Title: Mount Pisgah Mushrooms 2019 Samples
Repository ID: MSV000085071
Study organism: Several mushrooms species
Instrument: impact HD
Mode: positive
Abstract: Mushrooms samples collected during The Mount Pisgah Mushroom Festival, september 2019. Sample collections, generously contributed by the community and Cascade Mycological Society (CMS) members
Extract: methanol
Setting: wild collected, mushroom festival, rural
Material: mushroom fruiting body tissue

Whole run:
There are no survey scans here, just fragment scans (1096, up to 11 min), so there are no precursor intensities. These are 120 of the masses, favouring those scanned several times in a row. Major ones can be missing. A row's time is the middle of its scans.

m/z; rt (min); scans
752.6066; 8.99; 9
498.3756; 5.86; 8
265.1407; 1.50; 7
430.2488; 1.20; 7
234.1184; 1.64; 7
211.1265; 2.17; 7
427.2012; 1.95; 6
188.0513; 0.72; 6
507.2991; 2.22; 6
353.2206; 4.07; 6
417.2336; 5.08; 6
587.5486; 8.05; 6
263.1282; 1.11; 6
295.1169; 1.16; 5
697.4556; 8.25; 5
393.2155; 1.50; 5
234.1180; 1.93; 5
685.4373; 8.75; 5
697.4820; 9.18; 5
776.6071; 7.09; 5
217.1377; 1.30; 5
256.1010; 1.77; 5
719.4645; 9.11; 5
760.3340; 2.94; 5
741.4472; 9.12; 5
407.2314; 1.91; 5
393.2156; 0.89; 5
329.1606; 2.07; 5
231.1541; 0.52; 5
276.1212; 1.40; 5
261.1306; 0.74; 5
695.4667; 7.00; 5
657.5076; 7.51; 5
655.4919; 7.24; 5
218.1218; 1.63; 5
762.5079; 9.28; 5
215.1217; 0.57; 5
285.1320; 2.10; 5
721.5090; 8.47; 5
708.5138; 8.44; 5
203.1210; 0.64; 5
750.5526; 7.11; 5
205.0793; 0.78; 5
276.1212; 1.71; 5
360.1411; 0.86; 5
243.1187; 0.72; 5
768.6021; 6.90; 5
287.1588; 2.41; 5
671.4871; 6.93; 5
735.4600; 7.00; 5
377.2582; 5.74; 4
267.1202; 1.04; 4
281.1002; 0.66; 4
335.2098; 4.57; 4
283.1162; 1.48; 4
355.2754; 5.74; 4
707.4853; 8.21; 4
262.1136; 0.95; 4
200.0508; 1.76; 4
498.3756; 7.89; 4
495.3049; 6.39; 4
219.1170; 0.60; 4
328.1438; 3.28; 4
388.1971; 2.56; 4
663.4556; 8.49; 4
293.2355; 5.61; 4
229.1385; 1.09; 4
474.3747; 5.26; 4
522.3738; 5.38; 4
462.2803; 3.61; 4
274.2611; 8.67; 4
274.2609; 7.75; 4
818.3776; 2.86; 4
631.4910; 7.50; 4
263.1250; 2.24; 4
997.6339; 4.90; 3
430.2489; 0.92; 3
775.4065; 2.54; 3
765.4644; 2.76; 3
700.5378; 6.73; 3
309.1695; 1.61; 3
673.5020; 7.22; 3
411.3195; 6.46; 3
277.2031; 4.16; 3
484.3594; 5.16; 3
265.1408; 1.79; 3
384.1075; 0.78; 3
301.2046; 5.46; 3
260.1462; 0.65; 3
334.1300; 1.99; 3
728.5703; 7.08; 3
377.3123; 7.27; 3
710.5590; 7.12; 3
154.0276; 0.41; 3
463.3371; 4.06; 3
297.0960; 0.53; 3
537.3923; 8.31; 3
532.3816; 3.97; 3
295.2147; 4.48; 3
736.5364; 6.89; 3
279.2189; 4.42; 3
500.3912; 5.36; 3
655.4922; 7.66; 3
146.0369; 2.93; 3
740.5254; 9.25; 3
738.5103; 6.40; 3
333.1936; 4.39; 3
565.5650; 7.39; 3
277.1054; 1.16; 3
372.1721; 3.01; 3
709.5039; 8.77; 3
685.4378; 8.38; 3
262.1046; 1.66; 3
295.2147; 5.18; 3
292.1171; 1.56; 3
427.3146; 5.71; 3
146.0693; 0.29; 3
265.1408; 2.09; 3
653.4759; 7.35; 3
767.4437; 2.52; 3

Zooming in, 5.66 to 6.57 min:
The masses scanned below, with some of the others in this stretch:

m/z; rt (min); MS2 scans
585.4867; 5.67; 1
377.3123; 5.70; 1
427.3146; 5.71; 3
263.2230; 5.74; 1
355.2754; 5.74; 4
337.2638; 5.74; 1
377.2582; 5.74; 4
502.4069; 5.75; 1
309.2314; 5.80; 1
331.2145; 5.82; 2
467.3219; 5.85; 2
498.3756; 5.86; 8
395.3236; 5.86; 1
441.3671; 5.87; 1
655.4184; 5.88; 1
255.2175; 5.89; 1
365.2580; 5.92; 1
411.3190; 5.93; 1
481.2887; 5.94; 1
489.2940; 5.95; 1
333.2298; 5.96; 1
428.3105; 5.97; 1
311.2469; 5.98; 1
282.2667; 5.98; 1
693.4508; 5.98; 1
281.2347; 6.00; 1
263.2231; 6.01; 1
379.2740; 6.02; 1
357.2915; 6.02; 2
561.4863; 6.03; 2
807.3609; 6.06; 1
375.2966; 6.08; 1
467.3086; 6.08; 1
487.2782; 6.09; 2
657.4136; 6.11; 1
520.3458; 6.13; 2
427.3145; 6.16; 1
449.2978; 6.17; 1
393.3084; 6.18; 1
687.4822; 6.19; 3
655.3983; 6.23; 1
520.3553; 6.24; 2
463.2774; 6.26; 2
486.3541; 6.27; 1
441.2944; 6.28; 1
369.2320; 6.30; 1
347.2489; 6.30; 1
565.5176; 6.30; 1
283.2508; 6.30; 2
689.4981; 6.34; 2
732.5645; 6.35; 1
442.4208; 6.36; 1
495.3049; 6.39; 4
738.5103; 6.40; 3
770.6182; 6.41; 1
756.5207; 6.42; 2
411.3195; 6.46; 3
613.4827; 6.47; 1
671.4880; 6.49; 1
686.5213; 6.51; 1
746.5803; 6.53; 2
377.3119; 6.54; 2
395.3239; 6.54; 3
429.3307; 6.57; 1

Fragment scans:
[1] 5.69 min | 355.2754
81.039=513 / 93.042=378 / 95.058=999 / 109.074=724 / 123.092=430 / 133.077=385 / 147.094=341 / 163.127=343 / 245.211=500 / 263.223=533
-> Small ions: 123.092 C7H11N2+. Formula: undetermined. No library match.

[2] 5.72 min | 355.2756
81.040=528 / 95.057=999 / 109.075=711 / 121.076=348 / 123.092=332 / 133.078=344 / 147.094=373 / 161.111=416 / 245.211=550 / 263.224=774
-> Small ions: 123.092 C7H11N2+, 121.076 C7H9N2+. Formula: undetermined. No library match.

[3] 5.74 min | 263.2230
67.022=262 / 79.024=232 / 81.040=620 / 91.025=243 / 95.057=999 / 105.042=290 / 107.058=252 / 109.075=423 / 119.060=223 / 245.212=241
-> Ion formula probably C14H31O4+. Possibly formed in the source. Much of the strong signal is not assigned to this ion.

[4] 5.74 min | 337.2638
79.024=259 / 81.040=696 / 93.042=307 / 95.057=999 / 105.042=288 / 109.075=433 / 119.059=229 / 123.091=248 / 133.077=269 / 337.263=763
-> Small ions: 123.091 C7H11N2+. Formula: undetermined. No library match.

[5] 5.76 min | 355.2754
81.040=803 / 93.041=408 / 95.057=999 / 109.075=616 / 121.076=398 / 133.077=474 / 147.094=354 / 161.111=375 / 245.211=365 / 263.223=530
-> Small ions: 121.076 C7H9N2+. Formula: undetermined. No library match.

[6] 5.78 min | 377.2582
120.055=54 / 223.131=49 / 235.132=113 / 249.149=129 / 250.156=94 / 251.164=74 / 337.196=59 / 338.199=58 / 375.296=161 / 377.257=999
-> Small ions: 120.055 C6H6N3+. Formula: undetermined. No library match.

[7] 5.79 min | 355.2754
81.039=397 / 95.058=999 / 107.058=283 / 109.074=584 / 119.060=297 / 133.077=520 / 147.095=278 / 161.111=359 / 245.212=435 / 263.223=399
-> Small ions: 119.060 C7H7N2+. Formula: undetermined. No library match.

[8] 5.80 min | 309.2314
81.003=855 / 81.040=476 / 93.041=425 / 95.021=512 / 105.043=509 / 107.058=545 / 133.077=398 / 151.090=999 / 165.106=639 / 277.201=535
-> Formula: undetermined. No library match.

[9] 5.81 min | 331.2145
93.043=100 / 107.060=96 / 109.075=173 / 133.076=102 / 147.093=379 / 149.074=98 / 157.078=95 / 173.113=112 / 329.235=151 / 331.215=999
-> Small ions: 133.076 C8H9N2+, 107.060 C6H7N2+. Formula: undetermined. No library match.

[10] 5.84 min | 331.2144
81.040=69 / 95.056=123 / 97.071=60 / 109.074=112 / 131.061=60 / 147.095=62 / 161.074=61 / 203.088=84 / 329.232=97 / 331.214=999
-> Formula: undetermined. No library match.

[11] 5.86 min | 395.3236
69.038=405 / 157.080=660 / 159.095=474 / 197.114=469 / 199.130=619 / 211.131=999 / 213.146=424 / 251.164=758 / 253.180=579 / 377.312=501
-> Losses from the precursor: H2O to 377.312. Formula: undetermined. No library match.

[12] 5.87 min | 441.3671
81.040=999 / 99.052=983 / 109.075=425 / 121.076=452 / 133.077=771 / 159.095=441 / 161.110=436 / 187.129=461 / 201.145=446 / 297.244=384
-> Small ions: 121.076 C7H9N2+. Formula: undetermined. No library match.

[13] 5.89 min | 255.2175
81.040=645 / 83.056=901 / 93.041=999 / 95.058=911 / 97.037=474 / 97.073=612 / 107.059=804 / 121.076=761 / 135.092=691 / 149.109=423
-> Formula: undetermined. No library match.

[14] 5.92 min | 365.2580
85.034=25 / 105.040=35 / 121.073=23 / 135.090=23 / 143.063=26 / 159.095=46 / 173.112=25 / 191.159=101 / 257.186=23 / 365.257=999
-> Formula: undetermined. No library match.

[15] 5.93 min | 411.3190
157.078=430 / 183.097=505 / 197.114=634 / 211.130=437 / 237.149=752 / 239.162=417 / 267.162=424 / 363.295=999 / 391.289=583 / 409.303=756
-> Formula: undetermined. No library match.

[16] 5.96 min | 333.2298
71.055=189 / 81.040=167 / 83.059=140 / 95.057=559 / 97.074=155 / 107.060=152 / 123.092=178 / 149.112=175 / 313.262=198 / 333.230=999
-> Small ions: 123.092 C7H11N2+, 107.060 C6H7N2+. Formula: undetermined. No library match.

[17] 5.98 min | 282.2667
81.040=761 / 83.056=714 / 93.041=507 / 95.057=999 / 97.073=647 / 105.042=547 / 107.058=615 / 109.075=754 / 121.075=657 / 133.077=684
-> Formula: undetermined. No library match.

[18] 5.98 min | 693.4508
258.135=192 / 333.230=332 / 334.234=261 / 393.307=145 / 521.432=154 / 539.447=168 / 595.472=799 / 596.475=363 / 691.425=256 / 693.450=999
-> Ion formula probably C39H66O8P+. A better scan would help confirm this.

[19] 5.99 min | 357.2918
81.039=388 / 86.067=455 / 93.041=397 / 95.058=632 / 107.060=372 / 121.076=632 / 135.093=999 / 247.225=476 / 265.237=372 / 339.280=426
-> Losses from the precursor: H2O to 339.280. Small ions: 121.076 C7H9N2+, 107.060 C6H7N2+. Formula: undetermined. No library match.

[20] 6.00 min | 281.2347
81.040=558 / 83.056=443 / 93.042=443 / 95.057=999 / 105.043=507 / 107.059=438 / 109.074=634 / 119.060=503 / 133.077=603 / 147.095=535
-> Formula: undetermined. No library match.

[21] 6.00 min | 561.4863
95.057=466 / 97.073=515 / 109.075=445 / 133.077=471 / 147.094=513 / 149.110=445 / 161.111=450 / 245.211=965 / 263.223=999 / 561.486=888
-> Formula: undetermined. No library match.

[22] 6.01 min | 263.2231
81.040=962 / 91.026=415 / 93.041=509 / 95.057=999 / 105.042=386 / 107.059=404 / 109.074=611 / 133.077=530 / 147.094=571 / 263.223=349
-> Ion formula probably C14H31O4+. Possibly formed in the source. Much of the strong signal is not assigned to this ion.

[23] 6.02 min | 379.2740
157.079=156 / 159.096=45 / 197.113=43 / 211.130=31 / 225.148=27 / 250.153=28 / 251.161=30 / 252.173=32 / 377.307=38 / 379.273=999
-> Formula: undetermined. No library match.

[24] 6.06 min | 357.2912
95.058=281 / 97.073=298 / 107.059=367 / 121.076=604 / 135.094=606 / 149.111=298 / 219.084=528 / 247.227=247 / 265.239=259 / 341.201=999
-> Small ions: 121.076 C7H9N2+. Formula: undetermined. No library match.

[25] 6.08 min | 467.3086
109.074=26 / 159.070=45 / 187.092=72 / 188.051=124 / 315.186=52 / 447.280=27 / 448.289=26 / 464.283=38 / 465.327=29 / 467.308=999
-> Formula: undetermined. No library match.

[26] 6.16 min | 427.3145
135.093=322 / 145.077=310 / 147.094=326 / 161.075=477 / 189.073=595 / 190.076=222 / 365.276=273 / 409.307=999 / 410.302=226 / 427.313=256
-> Formula: undetermined. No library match.

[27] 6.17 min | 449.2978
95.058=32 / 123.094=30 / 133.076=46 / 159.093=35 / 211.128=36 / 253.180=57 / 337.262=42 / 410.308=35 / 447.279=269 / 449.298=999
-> Small ions: 133.076 C8H9N2+. Formula: undetermined. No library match.

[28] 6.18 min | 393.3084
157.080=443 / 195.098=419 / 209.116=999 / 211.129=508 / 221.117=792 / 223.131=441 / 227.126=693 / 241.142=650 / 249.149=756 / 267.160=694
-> Formula: undetermined. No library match.

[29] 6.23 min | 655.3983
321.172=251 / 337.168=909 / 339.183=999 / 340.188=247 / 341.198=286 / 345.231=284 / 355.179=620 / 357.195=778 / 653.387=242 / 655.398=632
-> Ion formula probably C40H56NaO6+. A better scan would help confirm this. Much of the strong signal is not assigned to this ion.

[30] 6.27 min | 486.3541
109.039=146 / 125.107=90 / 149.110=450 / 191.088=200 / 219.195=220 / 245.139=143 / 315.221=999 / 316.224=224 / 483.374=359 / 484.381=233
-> Small ions: 125.107 C7H13N2+, 109.039 C5H5N2O+. Formula: undetermined. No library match.

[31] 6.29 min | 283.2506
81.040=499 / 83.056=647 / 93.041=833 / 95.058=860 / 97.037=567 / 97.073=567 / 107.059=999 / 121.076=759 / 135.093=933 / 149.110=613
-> Formula: undetermined. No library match.

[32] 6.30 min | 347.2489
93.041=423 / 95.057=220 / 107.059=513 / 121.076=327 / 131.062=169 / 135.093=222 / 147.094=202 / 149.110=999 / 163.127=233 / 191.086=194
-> Small ions: 121.076 C7H9N2+. Formula: undetermined. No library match.

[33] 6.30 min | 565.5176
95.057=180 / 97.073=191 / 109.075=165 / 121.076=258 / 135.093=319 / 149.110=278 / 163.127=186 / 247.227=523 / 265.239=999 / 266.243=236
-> Small ions: 121.076 C7H9N2+. Formula: undetermined. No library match.

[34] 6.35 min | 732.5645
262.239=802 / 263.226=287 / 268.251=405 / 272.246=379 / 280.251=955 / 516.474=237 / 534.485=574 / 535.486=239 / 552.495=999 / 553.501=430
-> Ion formula probably C40H78NO10+. A better scan would help confirm this.

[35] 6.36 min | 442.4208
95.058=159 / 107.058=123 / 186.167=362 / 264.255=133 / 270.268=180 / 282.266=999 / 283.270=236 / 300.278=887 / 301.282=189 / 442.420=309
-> Formula: undetermined. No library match.

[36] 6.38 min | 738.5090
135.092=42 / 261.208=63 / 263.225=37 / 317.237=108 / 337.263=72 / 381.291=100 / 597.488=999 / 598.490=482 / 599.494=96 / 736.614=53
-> Level 3: PE 36:5 | C41H72NO8P | [M+H]+.
Peak formulas, by exact mass:
m/z 597.488 C39H65O4+

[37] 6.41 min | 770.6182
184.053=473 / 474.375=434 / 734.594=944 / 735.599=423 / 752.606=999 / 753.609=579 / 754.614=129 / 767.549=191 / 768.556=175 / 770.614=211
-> A weak lead: HexCer 38:2;O3, C44H83NO9, [M+H]+. Confidence 0.69.
Peak formulas, by exact mass:
m/z 770.614 C44H84NO9+ (precursor)
m/z 753.609 C44H83NO8+•
m/z 752.606 C44H82NO8+ loss of H2O
m/z 734.594 C44H80NO7+ loss of 2 H2O

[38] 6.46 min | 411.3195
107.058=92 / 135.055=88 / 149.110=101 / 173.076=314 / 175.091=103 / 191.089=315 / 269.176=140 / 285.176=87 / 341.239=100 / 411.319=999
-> Formula: undetermined. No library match.

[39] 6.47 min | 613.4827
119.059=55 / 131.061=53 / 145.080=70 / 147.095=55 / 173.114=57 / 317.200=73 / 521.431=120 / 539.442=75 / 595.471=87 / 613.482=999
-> Losses from the precursor: H2O to 595.471. Formula: undetermined. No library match.

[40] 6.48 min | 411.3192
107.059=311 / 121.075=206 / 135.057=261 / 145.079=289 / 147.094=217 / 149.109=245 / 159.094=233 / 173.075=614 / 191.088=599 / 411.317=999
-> Formula: undetermined. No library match.

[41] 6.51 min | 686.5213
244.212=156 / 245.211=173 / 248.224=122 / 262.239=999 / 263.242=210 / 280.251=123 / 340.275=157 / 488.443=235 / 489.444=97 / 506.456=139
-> Composition C38H72NO9+; not identified further.

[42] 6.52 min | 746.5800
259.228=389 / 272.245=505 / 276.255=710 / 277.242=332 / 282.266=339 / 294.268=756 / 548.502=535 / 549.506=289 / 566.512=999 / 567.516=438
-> A weak lead: HexCer 35:1;O4, C41H79NO10, [M+H]+.

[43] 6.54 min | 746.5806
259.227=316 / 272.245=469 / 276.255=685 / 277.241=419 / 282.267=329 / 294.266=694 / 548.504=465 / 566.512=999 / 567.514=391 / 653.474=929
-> Ion formula probably C41H80NO10+.

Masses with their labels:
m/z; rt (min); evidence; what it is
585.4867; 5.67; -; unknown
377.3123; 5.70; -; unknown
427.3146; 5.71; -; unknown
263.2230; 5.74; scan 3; tentatively C14H31O4+ (the spectrum may be mixed)
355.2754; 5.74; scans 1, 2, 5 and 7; unknown
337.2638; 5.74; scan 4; unknown
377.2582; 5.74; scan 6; unknown
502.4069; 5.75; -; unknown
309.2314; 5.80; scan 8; unknown
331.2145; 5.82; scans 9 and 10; unknown
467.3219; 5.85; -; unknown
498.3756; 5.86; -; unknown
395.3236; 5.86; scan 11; unknown
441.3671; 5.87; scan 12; unknown
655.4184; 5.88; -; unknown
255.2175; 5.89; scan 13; unknown
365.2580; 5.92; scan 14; unknown
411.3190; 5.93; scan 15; unknown
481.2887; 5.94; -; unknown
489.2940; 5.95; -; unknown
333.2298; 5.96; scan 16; unknown
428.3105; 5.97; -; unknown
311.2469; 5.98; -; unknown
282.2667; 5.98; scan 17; unknown
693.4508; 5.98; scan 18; tentatively C39H66O8P+
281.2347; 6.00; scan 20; unknown
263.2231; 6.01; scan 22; tentatively C14H31O4+ (the spectrum may be mixed)
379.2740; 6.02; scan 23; unknown
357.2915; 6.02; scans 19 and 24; unknown
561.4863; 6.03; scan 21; unknown
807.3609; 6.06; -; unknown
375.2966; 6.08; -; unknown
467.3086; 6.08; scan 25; unknown
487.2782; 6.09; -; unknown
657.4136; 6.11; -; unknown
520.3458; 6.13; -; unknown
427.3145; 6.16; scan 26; unknown
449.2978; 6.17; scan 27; unknown
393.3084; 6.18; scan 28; unknown
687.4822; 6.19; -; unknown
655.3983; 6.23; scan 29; tentatively C40H56NaO6+ (the spectrum may be mixed)
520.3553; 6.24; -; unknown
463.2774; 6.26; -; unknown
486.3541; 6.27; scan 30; unknown
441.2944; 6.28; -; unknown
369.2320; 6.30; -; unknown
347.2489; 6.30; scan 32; unknown
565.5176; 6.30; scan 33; unknown
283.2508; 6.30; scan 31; unknown
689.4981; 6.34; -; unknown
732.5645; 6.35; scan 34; tentatively C40H78NO10+
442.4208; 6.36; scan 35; unknown
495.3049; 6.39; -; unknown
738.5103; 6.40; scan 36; PE 36:5, C41H72NO8P [M+H]+
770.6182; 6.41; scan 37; tentatively HexCer 38:2;O3, C44H83NO9 [M+H]+
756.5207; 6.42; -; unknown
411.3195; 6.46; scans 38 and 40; unknown
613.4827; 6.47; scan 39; unknown
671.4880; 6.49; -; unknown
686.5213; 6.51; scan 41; probably C38H72NO9+
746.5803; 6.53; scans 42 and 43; tentatively HexCer 35:1;O4, C41H79NO10 [M+H]+
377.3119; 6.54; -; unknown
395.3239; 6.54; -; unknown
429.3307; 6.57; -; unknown